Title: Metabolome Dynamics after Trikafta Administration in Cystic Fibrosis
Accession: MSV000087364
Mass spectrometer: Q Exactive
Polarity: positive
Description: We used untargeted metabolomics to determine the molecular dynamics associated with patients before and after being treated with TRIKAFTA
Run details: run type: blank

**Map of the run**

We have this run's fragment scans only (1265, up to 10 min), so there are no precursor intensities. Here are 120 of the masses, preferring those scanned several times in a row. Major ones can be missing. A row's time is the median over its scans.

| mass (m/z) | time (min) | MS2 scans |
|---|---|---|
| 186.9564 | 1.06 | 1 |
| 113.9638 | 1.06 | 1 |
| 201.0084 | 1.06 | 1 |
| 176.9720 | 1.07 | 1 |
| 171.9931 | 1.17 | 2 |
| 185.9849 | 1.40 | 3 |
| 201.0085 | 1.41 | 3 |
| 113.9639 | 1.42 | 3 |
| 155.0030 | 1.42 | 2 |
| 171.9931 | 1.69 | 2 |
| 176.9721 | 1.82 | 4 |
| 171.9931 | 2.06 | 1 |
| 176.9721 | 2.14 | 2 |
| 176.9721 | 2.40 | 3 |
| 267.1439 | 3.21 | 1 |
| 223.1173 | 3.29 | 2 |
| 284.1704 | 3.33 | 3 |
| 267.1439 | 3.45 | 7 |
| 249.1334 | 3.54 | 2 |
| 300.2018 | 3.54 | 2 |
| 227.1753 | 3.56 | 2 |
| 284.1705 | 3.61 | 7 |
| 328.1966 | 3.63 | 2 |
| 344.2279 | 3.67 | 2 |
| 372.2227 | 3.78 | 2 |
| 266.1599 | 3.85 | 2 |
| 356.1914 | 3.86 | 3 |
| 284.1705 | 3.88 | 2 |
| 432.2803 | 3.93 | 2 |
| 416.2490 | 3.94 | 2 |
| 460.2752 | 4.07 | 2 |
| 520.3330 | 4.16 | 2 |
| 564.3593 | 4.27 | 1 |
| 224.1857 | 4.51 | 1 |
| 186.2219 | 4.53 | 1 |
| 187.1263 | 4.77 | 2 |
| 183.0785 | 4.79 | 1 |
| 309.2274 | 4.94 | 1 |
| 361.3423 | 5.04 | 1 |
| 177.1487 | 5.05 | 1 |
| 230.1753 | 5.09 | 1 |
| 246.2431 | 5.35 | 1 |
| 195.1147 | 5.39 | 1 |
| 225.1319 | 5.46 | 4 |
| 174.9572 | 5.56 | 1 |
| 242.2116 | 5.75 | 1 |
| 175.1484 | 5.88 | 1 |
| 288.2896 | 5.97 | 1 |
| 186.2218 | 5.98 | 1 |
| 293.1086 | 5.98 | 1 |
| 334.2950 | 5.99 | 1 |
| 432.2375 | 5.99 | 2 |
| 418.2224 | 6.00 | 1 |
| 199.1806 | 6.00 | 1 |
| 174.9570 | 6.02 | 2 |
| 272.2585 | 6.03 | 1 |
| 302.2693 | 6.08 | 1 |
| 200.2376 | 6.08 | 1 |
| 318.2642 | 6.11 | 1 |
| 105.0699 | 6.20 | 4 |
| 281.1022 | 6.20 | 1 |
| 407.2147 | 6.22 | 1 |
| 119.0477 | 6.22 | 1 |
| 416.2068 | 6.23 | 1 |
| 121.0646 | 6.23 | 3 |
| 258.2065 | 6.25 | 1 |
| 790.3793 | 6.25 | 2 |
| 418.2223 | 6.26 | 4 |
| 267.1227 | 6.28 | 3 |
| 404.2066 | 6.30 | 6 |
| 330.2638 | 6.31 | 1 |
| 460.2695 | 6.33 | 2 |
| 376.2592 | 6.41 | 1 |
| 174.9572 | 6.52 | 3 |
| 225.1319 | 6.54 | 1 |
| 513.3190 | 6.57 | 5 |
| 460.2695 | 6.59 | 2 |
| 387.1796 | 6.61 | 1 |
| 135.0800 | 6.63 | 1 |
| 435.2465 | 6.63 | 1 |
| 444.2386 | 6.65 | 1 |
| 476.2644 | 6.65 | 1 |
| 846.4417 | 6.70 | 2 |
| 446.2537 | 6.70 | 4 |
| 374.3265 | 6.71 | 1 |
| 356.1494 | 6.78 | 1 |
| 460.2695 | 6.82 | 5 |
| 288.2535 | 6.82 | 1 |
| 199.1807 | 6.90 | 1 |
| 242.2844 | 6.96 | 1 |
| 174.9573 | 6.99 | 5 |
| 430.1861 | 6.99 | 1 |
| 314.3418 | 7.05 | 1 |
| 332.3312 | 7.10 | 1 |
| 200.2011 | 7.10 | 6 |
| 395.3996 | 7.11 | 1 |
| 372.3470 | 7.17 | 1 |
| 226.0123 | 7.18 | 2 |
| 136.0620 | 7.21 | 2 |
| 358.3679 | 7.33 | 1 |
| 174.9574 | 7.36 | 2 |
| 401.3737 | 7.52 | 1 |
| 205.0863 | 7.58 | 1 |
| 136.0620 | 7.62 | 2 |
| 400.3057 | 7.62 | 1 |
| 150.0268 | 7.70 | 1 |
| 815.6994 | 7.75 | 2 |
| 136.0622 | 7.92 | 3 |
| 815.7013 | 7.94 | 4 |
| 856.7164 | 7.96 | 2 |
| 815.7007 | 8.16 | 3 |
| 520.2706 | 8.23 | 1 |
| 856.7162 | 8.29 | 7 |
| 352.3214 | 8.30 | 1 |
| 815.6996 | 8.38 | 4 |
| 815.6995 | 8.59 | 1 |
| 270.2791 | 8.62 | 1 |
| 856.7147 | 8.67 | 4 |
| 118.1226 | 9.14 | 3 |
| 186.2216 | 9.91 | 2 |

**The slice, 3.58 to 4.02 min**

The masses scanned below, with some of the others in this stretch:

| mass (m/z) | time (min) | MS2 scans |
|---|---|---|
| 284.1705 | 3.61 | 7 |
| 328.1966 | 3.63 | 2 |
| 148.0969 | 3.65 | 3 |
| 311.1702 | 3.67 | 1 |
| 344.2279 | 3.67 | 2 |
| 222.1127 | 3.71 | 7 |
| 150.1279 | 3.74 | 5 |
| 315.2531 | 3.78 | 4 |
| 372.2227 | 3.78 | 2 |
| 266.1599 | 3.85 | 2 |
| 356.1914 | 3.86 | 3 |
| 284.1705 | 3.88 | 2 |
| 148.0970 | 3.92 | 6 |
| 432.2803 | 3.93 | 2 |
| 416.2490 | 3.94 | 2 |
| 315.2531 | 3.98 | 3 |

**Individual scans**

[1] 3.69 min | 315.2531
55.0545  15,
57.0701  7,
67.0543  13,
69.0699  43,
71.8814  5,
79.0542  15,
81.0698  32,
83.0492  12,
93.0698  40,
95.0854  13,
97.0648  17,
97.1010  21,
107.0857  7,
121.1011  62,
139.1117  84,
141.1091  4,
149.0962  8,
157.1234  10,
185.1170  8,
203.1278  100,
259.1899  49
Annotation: Putatively Dibutyl sebacate (C18H34O4, [M+H]+): CCCCOC(=O)CCCCCCCCC(=O)OCCCC. Compound class: Lipids and lipid-like molecules > Fatty Acyls.
Peaks: 259.1899 C14H27O4+ (C4H8 lost) | 203.1278 C10H19O4+ | 185.1170 C10H17O3+ | 149.0962 C10H13O+ | 139.1117 C9H15O+ | 121.1011 C9H13+ | 107.0857 C8H11+ | 97.1010 C7H13+ | 97.0648 C6H9O+ | 95.0854 C7H11+ | 93.0698 C7H9+ | 83.0492 C5H7O+ | 81.0698 C6H9+ | 79.0542 C6H7+ | 69.0699 C5H9+ | 67.0543 C5H7+ | 57.0701 C4H9+ | 55.0545 C4H7+

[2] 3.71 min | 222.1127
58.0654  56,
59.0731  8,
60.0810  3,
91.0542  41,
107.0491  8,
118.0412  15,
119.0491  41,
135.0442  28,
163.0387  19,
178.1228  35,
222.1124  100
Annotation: Ion formula C12H16NO3+; adduct and structure open.
Peaks: 222.1124 precursor | 178.1228 C11H16NO+ (CO2 lost) | 163.0387 C9H7O3+ (C3H9N lost) | 135.0442 C8H7O2+ (C4H9NO lost) | 119.0491 C8H7O+ | 118.0412 C8H6O+• | 107.0491 C7H7O+ | 91.0542 C7H7+ | 60.0810 C3H10N+ | 58.0654 C3H8N+

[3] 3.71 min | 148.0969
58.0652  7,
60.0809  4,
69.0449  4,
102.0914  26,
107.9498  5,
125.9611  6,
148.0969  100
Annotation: Ion formula C6H14NO3+; adduct and structure open.
Peaks: 148.0969 precursor | 102.0914 C5H12NO+ (CH2O2 lost) | 60.0809 C3H10N+ (C3H4O3 lost) | 58.0652 C3H8N+ (C3H6O3 lost)

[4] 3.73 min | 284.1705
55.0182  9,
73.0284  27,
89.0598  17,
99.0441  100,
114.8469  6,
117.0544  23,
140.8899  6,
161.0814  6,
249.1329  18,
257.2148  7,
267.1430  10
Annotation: Ion C11H26NO7+, likely [M+NH4]+ of C11H22O7; structure open.
Possible structures for C11H22O7 [M+NH4]+ (probability): O=C(O)CCOCCOCCOCCOCCO (in silico), p=0.10 | O=C(CCOCCOCCOCCO)OCCO (in silico), p=0.05 | something else, p=0.85
Peaks: 267.1430 C11H23O7+ (NH3 lost) | 249.1329 C11H21O6+ (H2O + NH3 lost) | 117.0544 C5H9O3+ | 99.0441 C5H7O2+ | 89.0598 C4H9O2+ | 73.0284 C3H5O2+ | 55.0182 C3H3O+

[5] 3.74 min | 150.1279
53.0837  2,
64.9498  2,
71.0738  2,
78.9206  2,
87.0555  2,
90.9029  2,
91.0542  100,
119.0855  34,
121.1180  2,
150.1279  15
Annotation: Ion formula C10H16N+; adduct and structure open. Likely class: Benzene and substituted derivatives.
Peaks: 150.1279 precursor | 119.0855 C9H11+ (CH5N lost) | 91.0542 C7H7+ (C3H9N lost)

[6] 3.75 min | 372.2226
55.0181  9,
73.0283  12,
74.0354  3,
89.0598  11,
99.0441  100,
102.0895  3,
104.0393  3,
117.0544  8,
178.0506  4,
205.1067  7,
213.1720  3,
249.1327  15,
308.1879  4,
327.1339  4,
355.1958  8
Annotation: Ion C15H34NO9+, likely [M+NH4]+ of C15H30O9; structure open. Likely class: Carboxylic acids and derivatives.
Possible structures for C15H30O9 [M+NH4]+ (probability): O=C(O)CCOCCOCCOCCOCCOCCOCCO, p=0.21 | O=C(CCOCCOCCO)OCCOCCOCCOCCO (in silico), p=0.05 | O=C(CCOCCOCCOCCO)OCCOCCOCCO (in silico), p=0.03 | O=C(CCOCCOCCOCCOCCO)OCCOCCO (in silico), p=0.03 | something else, p=0.68
Peaks: 355.1958 C15H31O9+ (NH3 lost) | 178.0506 C9H8NO3+ | 117.0544 C5H9O3+ | 99.0441 C5H7O2+ | 89.0598 C4H9O2+ | 73.0283 C3H5O2+ | 55.0181 C3H3O+

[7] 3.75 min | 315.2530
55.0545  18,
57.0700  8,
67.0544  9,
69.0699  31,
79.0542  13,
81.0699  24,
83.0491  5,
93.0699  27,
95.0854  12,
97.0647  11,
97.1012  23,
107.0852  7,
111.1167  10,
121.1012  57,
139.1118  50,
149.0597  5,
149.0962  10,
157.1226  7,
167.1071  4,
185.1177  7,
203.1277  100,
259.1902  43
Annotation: Neutral formula C18H34O4 ([M+H]+); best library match Dibutyl sebacate, SMILES CCCCOC(=O)CCCCCCCCC(=O)OCCCC.
Peaks: 259.1902 C14H27O4+ (C4H8 lost) | 203.1277 C10H19O4+ | 185.1177 C10H17O3+ | 167.1071 C10H15O2+ | 157.1226 C9H17O2+ | 149.0962 C10H13O+ | 139.1118 C9H15O+ | 121.1012 C9H13+ | 111.1167 C8H15+ | 107.0852 C8H11+ | 97.1012 C7H13+ | 97.0647 C6H9O+ | 95.0854 C7H11+ | 93.0699 C7H9+ | 83.0491 C5H7O+ | 81.0699 C6H9+ | 79.0542 C6H7+ | 69.0699 C5H9+ | 67.0544 C5H7+ | 57.0700 C4H9+ | 55.0545 C4H7+

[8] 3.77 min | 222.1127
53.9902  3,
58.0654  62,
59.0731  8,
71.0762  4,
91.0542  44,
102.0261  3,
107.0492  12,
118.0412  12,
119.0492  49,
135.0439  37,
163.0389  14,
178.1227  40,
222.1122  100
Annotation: Ion formula C12H16NO3+; adduct and structure open.
Peaks: 222.1122 precursor | 178.1227 C11H16NO+ (CO2 lost) | 163.0389 C9H7O3+ (C3H9N lost) | 135.0439 C8H7O2+ (C4H9NO lost) | 119.0492 C8H7O+ | 118.0412 C8H6O+• | 107.0492 C7H7O+ | 91.0542 C7H7+ | 58.0654 C3H8N+

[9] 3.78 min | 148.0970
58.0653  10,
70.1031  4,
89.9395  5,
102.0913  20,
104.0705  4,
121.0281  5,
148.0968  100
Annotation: Ion formula C6H14NO3+; adduct and structure open.
Peaks: 148.0968 precursor | 104.0705 C4H10NO2+ (C2H4O lost) | 102.0913 C5H12NO+ (CH2O2 lost) | 58.0653 C3H8N+ (C3H6O3 lost)

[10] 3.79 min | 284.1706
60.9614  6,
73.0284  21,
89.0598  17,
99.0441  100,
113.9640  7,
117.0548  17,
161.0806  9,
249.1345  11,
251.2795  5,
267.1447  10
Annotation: Ion C11H26NO7+, likely [M+NH4]+ of C11H22O7; structure open.
Possible structures for C11H22O7 [M+NH4]+ (probability): O=C(O)CCOCCOCCOCCOCCO (in silico), p=0.10 | O=C(CCOCCOCCOCCO)OCCO (in silico), p=0.05 | something else, p=0.85
Peaks: 267.1447 C11H23O7+ (NH3 lost) | 117.0548 C5H9O3+ | 99.0441 C5H7O2+ | 89.0598 C4H9O2+ | 73.0284 C3H5O2+

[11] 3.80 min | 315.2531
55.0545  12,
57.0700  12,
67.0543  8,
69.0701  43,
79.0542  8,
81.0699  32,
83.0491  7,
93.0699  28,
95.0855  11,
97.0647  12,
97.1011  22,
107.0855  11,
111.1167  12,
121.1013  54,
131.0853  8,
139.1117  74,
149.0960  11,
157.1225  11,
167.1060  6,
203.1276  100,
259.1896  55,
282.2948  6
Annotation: Level 2: Dibutyl sebacate | C18H34O4 | [M+H]+ | C(C)CCOC(=O)CCCCCCCCC(=O)OCCCC. Class: Lipids and lipid-like molecules / Fatty Acyls.
Peaks: 259.1896 C14H27O4+ (C4H8 lost) | 203.1276 C10H19O4+ | 167.1060 C10H15O2+ | 157.1225 C9H17O2+ | 149.0960 C10H13O+ | 139.1117 C9H15O+ | 131.0853 C10H11+ | 121.1013 C9H13+ | 111.1167 C8H15+ | 107.0855 C8H11+ | 97.1011 C7H13+ | 97.0647 C6H9O+ | 95.0855 C7H11+ | 93.0699 C7H9+ | 83.0491 C5H7O+ | 81.0699 C6H9+ | 79.0542 C6H7+ | 69.0701 C5H9+ | 67.0543 C5H7+ | 57.0700 C4H9+ | 55.0545 C4H7+

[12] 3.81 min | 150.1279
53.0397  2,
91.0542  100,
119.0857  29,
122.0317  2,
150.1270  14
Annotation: Ion formula C10H16N+; adduct and structure open. Likely class: Benzene and substituted derivatives.
Peaks: 150.1270 precursor | 119.0857 C9H11+ (CH5N lost) | 91.0542 C7H7+ (C3H9N lost)

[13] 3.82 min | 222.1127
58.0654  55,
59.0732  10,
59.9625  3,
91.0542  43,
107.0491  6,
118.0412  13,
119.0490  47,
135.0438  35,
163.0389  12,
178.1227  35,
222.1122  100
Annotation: Ion formula C12H16NO3+; adduct and structure open.
Peaks: 222.1122 precursor | 178.1227 C11H16NO+ (CO2 lost) | 163.0389 C9H7O3+ (C3H9N lost) | 135.0438 C8H7O2+ (C4H9NO lost) | 119.0490 C8H7O+ | 118.0412 C8H6O+• | 107.0491 C7H7O+ | 91.0542 C7H7+ | 58.0654 C3H8N+

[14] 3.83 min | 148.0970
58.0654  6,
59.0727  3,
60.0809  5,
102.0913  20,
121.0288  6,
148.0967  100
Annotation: Ion formula C6H14NO3+; adduct and structure open.
Peaks: 148.0967 precursor | 102.0913 C5H12NO+ (CH2O2 lost) | 60.0809 C3H10N+ (C3H4O3 lost) | 58.0654 C3H8N+ (C3H6O3 lost)

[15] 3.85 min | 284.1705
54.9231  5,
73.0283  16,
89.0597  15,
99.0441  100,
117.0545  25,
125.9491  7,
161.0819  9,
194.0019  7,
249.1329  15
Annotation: Ion C11H26NO7+, likely [M+NH4]+ of C11H22O7; structure open.
Possible structures for C11H22O7 [M+NH4]+ (probability): O=C(O)CCOCCOCCOCCOCCO (in silico), p=0.10 | O=C(CCOCCOCCOCCO)OCCO (in silico), p=0.05 | something else, p=0.85
Peaks: 249.1329 C11H21O6+ (H2O + NH3 lost) | 117.0545 C5H9O3+ | 99.0441 C5H7O2+ | 89.0597 C4H9O2+ | 73.0283 C3H5O2+

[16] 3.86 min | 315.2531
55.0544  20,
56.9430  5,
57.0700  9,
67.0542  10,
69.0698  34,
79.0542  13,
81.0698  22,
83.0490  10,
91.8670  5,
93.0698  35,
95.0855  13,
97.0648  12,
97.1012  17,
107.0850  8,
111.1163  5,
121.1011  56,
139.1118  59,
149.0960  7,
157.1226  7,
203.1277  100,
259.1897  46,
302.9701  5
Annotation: Level 2: Dibutyl sebacate | C18H34O4 | [M+H]+ | CCCCOC(=O)CCCCCCCCC(=O)OCCCC. (Lipids and lipid-like molecules > Fatty Acyls).
Peaks: 259.1897 C14H27O4+ (C4H8 lost) | 203.1277 C10H19O4+ | 157.1226 C9H17O2+ | 149.0960 C10H13O+ | 139.1118 C9H15O+ | 121.1011 C9H13+ | 111.1163 C8H15+ | 107.0850 C8H11+ | 97.1012 C7H13+ | 97.0648 C6H9O+ | 95.0855 C7H11+ | 93.0698 C7H9+ | 83.0490 C5H7O+ | 81.0698 C6H9+ | 79.0542 C6H7+ | 69.0698 C5H9+ | 67.0542 C5H7+ | 57.0700 C4H9+ | 55.0544 C4H7+

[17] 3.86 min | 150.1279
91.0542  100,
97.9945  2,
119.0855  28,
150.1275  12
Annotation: Ion formula C10H16N+; adduct and structure open.
Peaks: 150.1275 precursor | 119.0855 C9H11+ (CH5N lost) | 91.0542 C7H7+ (C3H9N lost)

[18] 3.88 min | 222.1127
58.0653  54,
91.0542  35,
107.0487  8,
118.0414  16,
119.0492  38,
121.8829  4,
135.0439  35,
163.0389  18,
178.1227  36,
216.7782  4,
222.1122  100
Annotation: Ion formula C12H16NO3+; adduct and structure open.
Peaks: 222.1122 precursor | 178.1227 C11H16NO+ (CO2 lost) | 163.0389 C9H7O3+ (C3H9N lost) | 135.0439 C8H7O2+ (C4H9NO lost) | 119.0492 C8H7O+ | 118.0414 C8H6O+• | 107.0487 C7H7O+ | 91.0542 C7H7+ | 58.0653 C3H8N+

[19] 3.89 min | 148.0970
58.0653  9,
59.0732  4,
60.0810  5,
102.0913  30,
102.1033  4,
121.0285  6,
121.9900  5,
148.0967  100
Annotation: Ion formula C6H14NO3+; adduct and structure open.
Peaks: 148.0967 precursor | 102.0913 C5H12NO+ (CH2O2 lost) | 60.0810 C3H10N+ (C3H4O3 lost) | 58.0653 C3H8N+ (C3H6O3 lost)

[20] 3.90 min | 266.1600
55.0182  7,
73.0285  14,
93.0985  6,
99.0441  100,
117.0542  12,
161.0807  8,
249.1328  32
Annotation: Ion formula C11H24NO6+; adduct and structure open.
Peaks: 249.1328 C11H21O6+ (NH3 lost) | 161.0807 C7H13O4+ | 117.0542 C5H9O3+ | 99.0441 C5H7O2+ | 73.0285 C3H5O2+ | 55.0182 C3H3O+

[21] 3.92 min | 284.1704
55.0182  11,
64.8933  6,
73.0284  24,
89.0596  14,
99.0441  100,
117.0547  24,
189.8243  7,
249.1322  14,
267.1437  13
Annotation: Ion formula C11H26NO7+; adduct and structure open.
Peaks: 267.1437 C11H23O7+ (NH3 lost) | 249.1322 C11H21O6+ (H2O + NH3 lost) | 117.0547 C5H9O3+ | 99.0441 C5H7O2+ | 89.0596 C4H9O2+ | 73.0284 C3H5O2+ | 55.0182 C3H3O+

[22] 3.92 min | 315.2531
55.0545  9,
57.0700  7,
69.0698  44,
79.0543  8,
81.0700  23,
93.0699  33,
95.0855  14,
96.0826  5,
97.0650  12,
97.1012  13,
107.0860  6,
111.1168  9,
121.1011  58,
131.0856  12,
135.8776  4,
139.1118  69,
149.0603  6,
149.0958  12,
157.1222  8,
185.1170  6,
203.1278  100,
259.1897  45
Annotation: Neutral formula C18H34O4 ([M+H]+); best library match Dibutyl sebacate, SMILES CCCCOC(=O)CCCCCCCCC(=O)OCCCC. Belongs to Fatty Acyls.
Peaks: 259.1897 C14H27O4+ (C4H8 lost) | 203.1278 C10H19O4+ | 185.1170 C10H17O3+ | 157.1222 C9H17O2+ | 149.0958 C10H13O+ | 139.1118 C9H15O+ | 131.0856 C10H11+ | 121.1011 C9H13+ | 111.1168 C8H15+ | 107.0860 C8H11+ | 97.1012 C7H13+ | 97.0650 C6H9O+ | 95.0855 C7H11+ | 93.0699 C7H9+ | 81.0700 C6H9+ | 79.0543 C6H7+ | 69.0698 C5H9+ | 57.0700 C4H9+ | 55.0545 C4H7+

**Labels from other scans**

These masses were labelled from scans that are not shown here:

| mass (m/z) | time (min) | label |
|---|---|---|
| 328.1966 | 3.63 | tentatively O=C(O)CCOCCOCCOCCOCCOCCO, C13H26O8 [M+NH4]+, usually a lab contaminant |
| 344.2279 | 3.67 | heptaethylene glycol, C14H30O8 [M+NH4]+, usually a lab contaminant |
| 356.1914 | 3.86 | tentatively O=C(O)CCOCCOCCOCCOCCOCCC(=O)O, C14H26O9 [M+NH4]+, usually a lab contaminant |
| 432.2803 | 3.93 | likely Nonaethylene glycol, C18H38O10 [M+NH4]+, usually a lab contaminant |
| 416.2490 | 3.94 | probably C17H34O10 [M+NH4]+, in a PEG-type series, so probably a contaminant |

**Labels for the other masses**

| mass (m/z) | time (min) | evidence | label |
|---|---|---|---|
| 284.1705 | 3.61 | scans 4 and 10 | probably C11H22O7 [M+NH4]+, in a PEG-type series, so probably a contaminant |
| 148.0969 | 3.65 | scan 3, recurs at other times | C6H14NO3+ (perhaps background, or a peak's tail) |
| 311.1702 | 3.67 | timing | probably [M+H]+ of the molecule that gives 328.1966 (tentatively O=C(O)CCOCCOCCOCCOCCOCCO), usually a lab contaminant |
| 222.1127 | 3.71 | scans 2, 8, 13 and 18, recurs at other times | C12H16NO3+ (perhaps background, or a peak's tail) |
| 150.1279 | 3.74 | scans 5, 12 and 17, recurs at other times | C10H16N+ (perhaps background, or a peak's tail) |
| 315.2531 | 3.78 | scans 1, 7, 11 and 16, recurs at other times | putatively Dibutyl sebacate, C18H34O4 [M+H]+, usually a lab contaminant (perhaps background, or a peak's tail) |
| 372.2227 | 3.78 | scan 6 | probably C15H30O9 [M+NH4]+, in a PEG-type series, so probably a contaminant |
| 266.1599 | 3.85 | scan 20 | C11H24NO6+ |
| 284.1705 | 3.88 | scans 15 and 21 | probably C11H22O7 [M+NH4]+, in a PEG-type series, so probably a contaminant |
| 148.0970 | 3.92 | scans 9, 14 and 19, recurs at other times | C6H14NO3+ (perhaps background, or a peak's tail) |
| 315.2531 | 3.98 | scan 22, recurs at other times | putatively Dibutyl sebacate, C18H34O4 [M+H]+, usually a lab contaminant (perhaps background, or a peak's tail) |

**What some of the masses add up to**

- At 3.63 min, 2 masses probably come from one molecule, tentatively O=C(O)CCOCCOCCOCCOCCOCCO (C13H26O8), usually a lab contaminant: 328.1966 [M+NH4]+ and 311.1702 [M+H]+.